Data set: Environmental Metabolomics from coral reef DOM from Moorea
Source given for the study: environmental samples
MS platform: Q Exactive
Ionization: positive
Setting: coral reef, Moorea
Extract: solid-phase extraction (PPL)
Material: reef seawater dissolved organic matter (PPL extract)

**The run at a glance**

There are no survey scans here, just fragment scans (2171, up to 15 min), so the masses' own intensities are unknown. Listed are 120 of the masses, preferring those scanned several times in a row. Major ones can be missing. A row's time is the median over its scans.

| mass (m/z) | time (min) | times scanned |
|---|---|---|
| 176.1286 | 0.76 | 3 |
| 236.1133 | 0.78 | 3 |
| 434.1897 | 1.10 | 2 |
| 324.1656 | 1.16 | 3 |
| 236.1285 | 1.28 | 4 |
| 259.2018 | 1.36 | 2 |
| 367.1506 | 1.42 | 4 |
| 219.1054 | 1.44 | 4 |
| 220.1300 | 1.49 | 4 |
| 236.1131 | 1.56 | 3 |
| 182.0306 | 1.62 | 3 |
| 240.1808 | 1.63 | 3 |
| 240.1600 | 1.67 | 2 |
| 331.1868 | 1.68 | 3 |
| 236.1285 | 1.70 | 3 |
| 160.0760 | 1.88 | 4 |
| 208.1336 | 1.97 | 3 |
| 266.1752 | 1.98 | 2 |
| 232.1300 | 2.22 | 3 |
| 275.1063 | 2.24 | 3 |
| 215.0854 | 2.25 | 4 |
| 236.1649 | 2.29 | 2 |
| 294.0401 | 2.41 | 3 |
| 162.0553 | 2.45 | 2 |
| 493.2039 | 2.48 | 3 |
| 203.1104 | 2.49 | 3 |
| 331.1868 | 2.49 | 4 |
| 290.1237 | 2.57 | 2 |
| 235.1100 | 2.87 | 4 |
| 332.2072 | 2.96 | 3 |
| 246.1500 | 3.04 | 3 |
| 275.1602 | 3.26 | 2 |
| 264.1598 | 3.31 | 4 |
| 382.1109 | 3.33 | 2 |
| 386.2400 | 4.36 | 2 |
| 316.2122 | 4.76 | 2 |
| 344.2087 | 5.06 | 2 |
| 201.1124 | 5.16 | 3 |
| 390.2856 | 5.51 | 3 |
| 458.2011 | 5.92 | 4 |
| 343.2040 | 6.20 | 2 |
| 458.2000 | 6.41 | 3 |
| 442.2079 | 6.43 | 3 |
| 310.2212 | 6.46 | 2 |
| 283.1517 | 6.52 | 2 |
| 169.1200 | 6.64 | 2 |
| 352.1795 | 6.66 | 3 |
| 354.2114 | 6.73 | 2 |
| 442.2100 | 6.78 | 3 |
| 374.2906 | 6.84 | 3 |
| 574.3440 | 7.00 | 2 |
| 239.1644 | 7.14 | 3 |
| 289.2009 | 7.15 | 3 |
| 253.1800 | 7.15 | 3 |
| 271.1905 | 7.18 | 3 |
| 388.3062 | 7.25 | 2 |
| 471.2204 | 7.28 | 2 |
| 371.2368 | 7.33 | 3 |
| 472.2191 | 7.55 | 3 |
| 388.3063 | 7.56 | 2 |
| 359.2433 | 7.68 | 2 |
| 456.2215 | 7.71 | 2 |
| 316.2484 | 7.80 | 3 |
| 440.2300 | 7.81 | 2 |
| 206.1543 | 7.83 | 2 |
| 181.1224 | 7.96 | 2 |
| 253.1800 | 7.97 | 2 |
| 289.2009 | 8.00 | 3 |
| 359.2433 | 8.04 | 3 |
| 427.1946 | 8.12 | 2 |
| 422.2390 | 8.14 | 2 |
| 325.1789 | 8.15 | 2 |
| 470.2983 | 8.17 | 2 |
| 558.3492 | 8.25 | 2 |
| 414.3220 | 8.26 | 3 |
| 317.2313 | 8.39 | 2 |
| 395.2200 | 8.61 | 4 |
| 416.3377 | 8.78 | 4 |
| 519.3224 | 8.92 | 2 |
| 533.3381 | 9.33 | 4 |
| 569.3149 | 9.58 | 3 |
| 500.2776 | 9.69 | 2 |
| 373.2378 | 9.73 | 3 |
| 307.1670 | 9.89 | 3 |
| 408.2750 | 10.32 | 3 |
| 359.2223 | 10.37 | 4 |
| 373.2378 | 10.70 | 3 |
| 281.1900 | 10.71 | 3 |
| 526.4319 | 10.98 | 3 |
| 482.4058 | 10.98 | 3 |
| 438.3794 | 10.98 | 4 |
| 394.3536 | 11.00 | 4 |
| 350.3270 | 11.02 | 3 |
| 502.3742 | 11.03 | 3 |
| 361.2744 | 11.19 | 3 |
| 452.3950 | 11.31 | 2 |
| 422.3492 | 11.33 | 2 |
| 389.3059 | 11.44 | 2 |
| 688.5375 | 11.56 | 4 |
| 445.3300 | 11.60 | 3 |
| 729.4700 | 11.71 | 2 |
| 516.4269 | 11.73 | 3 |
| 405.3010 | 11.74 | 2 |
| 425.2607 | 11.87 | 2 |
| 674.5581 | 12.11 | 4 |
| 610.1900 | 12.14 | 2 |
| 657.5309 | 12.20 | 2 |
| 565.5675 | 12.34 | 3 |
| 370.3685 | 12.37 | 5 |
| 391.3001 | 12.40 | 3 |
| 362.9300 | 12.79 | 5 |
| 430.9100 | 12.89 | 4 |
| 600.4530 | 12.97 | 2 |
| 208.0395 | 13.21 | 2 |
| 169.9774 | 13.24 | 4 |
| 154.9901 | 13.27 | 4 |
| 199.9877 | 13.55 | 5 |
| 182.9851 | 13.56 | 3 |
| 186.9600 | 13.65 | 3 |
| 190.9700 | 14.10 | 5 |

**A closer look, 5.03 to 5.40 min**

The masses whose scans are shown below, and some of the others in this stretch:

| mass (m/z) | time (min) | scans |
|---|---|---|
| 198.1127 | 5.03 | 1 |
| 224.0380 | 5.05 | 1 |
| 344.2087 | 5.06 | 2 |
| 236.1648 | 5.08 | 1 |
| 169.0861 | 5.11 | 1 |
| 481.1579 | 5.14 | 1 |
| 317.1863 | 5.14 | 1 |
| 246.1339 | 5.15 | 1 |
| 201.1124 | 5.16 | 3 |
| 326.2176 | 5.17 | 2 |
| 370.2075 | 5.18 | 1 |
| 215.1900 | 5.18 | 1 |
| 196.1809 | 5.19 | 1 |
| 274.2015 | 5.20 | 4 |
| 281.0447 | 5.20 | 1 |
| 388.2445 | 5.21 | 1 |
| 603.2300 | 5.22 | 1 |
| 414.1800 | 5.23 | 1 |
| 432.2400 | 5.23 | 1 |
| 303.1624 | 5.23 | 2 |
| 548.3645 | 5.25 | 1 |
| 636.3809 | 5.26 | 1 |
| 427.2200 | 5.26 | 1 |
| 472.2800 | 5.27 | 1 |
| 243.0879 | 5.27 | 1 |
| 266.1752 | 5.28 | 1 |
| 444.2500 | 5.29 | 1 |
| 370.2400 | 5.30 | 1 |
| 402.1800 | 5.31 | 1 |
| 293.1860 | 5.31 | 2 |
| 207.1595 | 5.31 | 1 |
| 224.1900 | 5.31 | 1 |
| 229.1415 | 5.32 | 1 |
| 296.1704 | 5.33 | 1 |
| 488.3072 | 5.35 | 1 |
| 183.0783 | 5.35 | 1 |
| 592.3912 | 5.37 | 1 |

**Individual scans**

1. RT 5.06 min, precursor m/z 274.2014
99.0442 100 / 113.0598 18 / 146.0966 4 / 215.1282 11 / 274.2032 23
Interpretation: Ion formula C14H28NO4+; adduct and structure open.
Annotated peaks: 99.0442 C5H7O2+; 113.0598 C6H9O2+; 146.0966 C10H12N+; 215.1282 C11H19O4+ loss of C3H9N; 274.2032 precursor

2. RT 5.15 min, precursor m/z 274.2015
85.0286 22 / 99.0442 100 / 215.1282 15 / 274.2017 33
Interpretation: Ion formula C14H28NO4+; adduct and structure open.
Annotated peaks: 85.0286 C4H5O2+; 99.0442 C5H7O2+; 215.1282 C11H19O4+ loss of C3H9N; 274.2017 precursor

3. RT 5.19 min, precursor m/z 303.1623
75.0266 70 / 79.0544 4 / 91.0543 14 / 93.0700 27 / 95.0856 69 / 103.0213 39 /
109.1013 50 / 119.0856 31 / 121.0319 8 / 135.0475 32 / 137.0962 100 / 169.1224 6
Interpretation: Formula candidates: C15H27O4S+, score 0.79. If right, neutral C15H26O4S, [M+H]+. Assuming C15H27O4S+: peaks explained: 169.1224 C10H17O2+, 137.0962 C9H13O+, 135.0475 C5H11O2S+, 121.0319 C4H9O2S+, 119.0856 C9H11+, 109.1013 C8H13+, 103.0213 C4H7OS+, 95.0856 C7H11+, 93.0700 C7H9+, 91.0543 C7H7+, 79.0544 C6H7+, 75.0266 C3H7S+.

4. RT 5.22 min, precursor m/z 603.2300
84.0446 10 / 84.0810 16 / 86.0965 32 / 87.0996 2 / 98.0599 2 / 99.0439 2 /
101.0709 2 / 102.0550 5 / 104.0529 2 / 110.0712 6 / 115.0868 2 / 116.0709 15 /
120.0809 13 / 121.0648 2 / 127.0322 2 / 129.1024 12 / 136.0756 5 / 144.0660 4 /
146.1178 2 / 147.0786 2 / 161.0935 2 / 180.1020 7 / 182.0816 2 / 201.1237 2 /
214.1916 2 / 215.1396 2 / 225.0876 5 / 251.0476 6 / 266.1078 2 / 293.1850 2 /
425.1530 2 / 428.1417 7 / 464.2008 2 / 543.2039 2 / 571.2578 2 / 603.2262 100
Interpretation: Small ions: 146.1178 C7H16NO2+, 144.0660 C6H10NO3+, 136.0756 C8H10NO+, 129.1024 C6H13N2O+, 120.0809 C8H10N+, 116.0709 C5H10NO2+, 110.0712 C5H8N3+, 102.0550 C4H8NO2+, 101.0709 C4H9N2O+, 98.0599 C5H8NO+, 86.0965 C5H12N+, 84.0810 C5H10N+, 84.0446 C4H6NO+.

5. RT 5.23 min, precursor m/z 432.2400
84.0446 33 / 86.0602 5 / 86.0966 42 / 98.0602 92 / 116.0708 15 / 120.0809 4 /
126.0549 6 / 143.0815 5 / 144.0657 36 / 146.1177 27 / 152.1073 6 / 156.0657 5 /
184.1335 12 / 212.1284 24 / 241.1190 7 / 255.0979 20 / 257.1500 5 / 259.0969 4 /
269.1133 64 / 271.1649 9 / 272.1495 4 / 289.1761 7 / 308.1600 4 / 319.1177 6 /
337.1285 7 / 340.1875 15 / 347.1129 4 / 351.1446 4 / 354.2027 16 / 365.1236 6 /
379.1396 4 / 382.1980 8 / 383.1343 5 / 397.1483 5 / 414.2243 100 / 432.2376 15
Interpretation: Small ions: 152.1073 C9H14NO+, 146.1177 C7H16NO2+, 144.0657 C6H10NO3+, 143.0815 C6H11N2O2+, 126.0549 C6H8NO2+, 116.0708 C5H10NO2+, 98.0602 C5H8NO+, 86.0966 C5H12N+, 84.0446 C4H6NO+.

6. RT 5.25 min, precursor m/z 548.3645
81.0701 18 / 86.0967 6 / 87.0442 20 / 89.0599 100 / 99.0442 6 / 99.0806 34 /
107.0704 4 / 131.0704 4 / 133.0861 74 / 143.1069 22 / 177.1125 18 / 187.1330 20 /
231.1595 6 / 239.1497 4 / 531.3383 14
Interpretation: C24H54NO12+; most likely C24H50O12 as [M+NH4]+. No structure assigned.
Annotated peaks: 81.0701 C6H9+; 87.0442 C4H7O2+; 89.0599 C4H9O2+; 99.0442 C5H7O2+; 99.0806 C6H11O+; 107.0704 C4H11O3+; 131.0704 C6H11O3+; 133.0861 C6H13O3+; 143.1069 C8H15O2+; 177.1125 C8H17O4+; 187.1330 C10H19O3+; 231.1595 C12H23O4+; 239.1497 C10H23O6+; 531.3383 C24H51O12+ loss of NH3

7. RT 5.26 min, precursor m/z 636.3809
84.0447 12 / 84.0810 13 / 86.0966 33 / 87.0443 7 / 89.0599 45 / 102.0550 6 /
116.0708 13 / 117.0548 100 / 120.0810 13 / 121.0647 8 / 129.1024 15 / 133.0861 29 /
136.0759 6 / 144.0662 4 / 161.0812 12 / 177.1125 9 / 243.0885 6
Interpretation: Ion formula C27H58NO15+; adduct and structure open.
Annotated peaks: 87.0443 C4H7O2+; 89.0599 C4H9O2+; 117.0548 C5H9O3+; 121.0647 C8H9O+; 133.0861 C6H13O3+; 161.0812 C7H13O4+; 177.1125 C8H17O4+

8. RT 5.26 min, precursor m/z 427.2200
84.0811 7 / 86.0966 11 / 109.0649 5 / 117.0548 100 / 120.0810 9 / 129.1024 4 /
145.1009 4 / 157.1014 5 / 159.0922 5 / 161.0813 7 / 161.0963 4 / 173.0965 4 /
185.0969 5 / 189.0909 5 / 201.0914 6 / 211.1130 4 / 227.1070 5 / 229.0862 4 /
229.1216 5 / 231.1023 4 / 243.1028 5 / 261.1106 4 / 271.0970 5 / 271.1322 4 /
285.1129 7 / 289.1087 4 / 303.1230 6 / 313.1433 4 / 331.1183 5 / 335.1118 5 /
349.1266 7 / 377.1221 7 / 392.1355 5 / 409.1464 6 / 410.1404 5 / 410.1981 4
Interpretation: Small ions: 161.0813 C7H13O4+, 120.0810 C8H10N+, 117.0548 C5H9O3+, 86.0966 C5H12N+, 84.0811 C5H10N+.

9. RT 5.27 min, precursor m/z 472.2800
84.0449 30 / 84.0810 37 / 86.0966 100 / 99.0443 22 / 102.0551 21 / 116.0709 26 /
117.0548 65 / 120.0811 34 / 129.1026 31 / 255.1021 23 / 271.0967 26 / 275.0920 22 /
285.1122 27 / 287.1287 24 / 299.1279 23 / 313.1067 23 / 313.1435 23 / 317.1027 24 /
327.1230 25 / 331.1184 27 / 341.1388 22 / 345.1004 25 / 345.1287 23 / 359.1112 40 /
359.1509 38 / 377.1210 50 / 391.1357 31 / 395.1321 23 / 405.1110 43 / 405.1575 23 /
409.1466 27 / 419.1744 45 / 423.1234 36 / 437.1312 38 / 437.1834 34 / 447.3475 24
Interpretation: Small ions: 129.1026 C6H13N2O+, 120.0811 C8H10N+, 117.0548 C5H9O3+, 116.0709 C5H10NO2+, 102.0551 C4H8NO2+, 99.0443 C5H7O2+, 86.0966 C5H12N+, 84.0810 C5H10N+, 84.0449 C4H6NO+.

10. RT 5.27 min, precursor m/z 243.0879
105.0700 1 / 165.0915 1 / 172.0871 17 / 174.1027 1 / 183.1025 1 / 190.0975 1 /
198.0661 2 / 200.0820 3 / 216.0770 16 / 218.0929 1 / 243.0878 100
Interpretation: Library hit: lumichrome; C12H10N4O2; [M+H]+; Cc1cc2nc3nc(O)nc(O)c3nc2cc1C. Belongs to Organoheterocyclic compounds / Pteridines and derivatives.
Annotated peaks: 172.0871 C10H10N3+ loss of C2HNO2; 198.0661 C11H8N3O+ loss of CH3NO; 200.0820 C11H10N3O+ loss of HNCO; 216.0770 C11H10N3O2+ loss of HCN; 243.0878 precursor

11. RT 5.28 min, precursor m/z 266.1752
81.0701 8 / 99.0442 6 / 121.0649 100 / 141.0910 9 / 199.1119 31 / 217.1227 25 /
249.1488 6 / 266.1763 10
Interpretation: Ion formula C15H24NO3+; adduct and structure open.
Annotated peaks: 81.0701 C6H9+; 99.0442 C5H7O2+; 121.0649 C8H9O+; 141.0910 C8H13O2+; 199.1119 C14H15O+; 217.1227 C14H17O2+; 249.1488 C15H21O3+ loss of NH3; 266.1763 precursor

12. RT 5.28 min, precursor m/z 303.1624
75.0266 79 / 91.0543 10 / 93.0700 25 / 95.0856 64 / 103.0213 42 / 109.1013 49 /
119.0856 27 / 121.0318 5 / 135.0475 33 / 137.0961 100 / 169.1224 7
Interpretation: Formula candidates: C15H27O4S+, score 0.83. If right, neutral C15H26O4S, [M+H]+. Assuming C15H27O4S+: assigned ions: 169.1224 C10H17O2+, 137.0961 C9H13O+, 135.0475 C5H11O2S+, 121.0318 C4H9O2S+, 119.0856 C9H11+, 109.1013 C8H13+, 103.0213 C4H7OS+, 95.0856 C7H11+, 93.0700 C7H9+, 91.0543 C7H7+, 75.0266 C3H7S+.

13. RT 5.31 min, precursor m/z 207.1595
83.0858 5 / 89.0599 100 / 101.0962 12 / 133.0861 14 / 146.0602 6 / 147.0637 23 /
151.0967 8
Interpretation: [M+H]+ of C10H22O4: Triethylene glycol monobutyl ether, CCCCOCCOCCOCCO. Likely class: Organooxygen compounds.
Annotated peaks: 83.0858 C6H11+; 89.0599 C4H9O2+; 101.0962 C6H13O+; 133.0861 C6H13O3+ loss of C4H10O; 151.0967 C6H15O4+ loss of C4H8
Candidates for C10H22O4 [M+H]+, with the chance of each: Triethylene glycol monobutyl ether, CCCCOCCOCCOCCO: 97%; not listed: 3%

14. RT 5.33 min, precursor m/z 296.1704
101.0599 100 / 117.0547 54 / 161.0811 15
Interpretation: C12H26NO7+; most likely C12H22O7 as [M+NH4]+. No structure assigned.
Annotated peaks: 101.0599 C5H9O2+; 117.0547 C5H9O3+; 161.0811 C7H13O4+

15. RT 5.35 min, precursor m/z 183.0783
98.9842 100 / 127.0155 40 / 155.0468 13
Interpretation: [M+H]+ of C6H15O4P: Triethyl phosphate, CCOP(=O)(OCC)OCC. Likely class: Organic phosphoric acids and derivatives.
Annotated peaks: 98.9842 H4O4P+ loss of C6H12; 127.0155 C2H8O4P+ loss of C4H8; 155.0468 C4H12O4P+ loss of C2H4
Candidates for C6H15O4P [M+H]+, with the chance of each: Triethyl phosphate, CCOP(=O)(OCC)OCC: 98%; not listed: 2%

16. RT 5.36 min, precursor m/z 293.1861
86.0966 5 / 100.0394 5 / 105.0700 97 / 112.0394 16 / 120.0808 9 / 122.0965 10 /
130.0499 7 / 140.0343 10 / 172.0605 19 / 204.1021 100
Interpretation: C16H25N2O3+; most likely C16H24N2O3 as [M+H]+. No structure assigned. A better scan would help confirm this.
Annotated peaks: 86.0966 C5H12N+; 100.0394 C4H6NO2+; 105.0700 C8H9+; 112.0394 C5H6NO2+; 120.0808 C8H10N+; 122.0965 C8H12N+; 130.0499 C5H8NO3+; 140.0343 C6H6NO3+; 204.1021 C12H14NO2+ loss of C4H11NO
Candidates for C16H24N2O3 [M+H]+, with the chance of each: COC(=O)C(Cc1ccccc1)NC(=O)C(N)CC(C)C: 22%; not listed: 78%

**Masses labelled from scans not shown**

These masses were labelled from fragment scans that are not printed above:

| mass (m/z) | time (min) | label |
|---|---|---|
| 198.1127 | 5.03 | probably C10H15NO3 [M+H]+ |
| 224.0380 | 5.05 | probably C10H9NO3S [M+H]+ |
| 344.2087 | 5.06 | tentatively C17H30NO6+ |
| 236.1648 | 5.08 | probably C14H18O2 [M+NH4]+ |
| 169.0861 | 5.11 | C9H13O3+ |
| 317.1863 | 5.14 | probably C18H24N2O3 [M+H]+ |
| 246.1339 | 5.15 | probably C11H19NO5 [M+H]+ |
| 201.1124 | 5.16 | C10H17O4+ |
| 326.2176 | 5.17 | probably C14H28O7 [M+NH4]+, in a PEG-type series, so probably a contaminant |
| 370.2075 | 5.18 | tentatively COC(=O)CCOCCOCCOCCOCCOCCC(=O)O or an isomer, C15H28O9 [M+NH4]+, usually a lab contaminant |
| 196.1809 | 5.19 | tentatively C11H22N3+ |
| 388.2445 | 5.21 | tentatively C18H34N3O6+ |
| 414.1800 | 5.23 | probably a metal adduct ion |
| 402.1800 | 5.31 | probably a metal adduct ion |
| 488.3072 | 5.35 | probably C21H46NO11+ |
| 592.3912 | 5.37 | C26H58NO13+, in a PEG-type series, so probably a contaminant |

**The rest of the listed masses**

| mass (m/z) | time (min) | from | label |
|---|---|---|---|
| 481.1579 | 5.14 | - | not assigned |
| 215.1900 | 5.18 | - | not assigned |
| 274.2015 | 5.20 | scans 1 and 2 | C14H28NO4+ |
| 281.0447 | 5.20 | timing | probably [M+K]+ of the molecule that gives 243.0879 (putatively lumichrome) |
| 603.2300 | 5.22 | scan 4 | not assigned |
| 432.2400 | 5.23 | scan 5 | not assigned |
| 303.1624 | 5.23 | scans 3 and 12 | not assigned |
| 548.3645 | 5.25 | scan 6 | probably C24H50O12 [M+NH4]+, in a PEG-type series, so probably a contaminant |
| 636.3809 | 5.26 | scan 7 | C27H58NO15+, in a PEG-type series, so probably a contaminant |
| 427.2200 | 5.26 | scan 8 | not assigned |
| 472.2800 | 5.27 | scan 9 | not assigned |
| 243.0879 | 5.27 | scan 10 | putatively lumichrome, C12H10N4O2 [M+H]+ |
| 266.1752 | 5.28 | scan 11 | C15H24NO3+ |
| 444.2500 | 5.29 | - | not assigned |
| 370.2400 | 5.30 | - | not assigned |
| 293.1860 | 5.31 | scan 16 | probably C16H24N2O3 [M+H]+ |
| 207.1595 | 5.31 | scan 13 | Triethylene glycol monobutyl ether, C10H22O4 [M+H]+, usually a lab contaminant |
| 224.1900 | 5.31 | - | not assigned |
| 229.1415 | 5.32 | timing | probably [M+Na]+ of the molecule that gives 207.1595 (Triethylene glycol monobutyl ether), usually a lab contaminant |
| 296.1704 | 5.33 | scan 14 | probably C12H22O7 [M+NH4]+ |
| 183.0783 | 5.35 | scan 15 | Triethyl phosphate, C6H15O4P [M+H]+, usually a lab contaminant |

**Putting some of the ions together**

- At 5.27 min, 2 masses probably come from one molecule, putatively lumichrome (C12H10N4O2): 243.0879 [M+H]+ and 281.0447 [M+K]+.
- At 5.31 min, 2 masses probably come from one molecule, Triethylene glycol monobutyl ether (C10H22O4), usually a lab contaminant: 207.1595 [M+H]+ and 229.1415 [M+Na]+.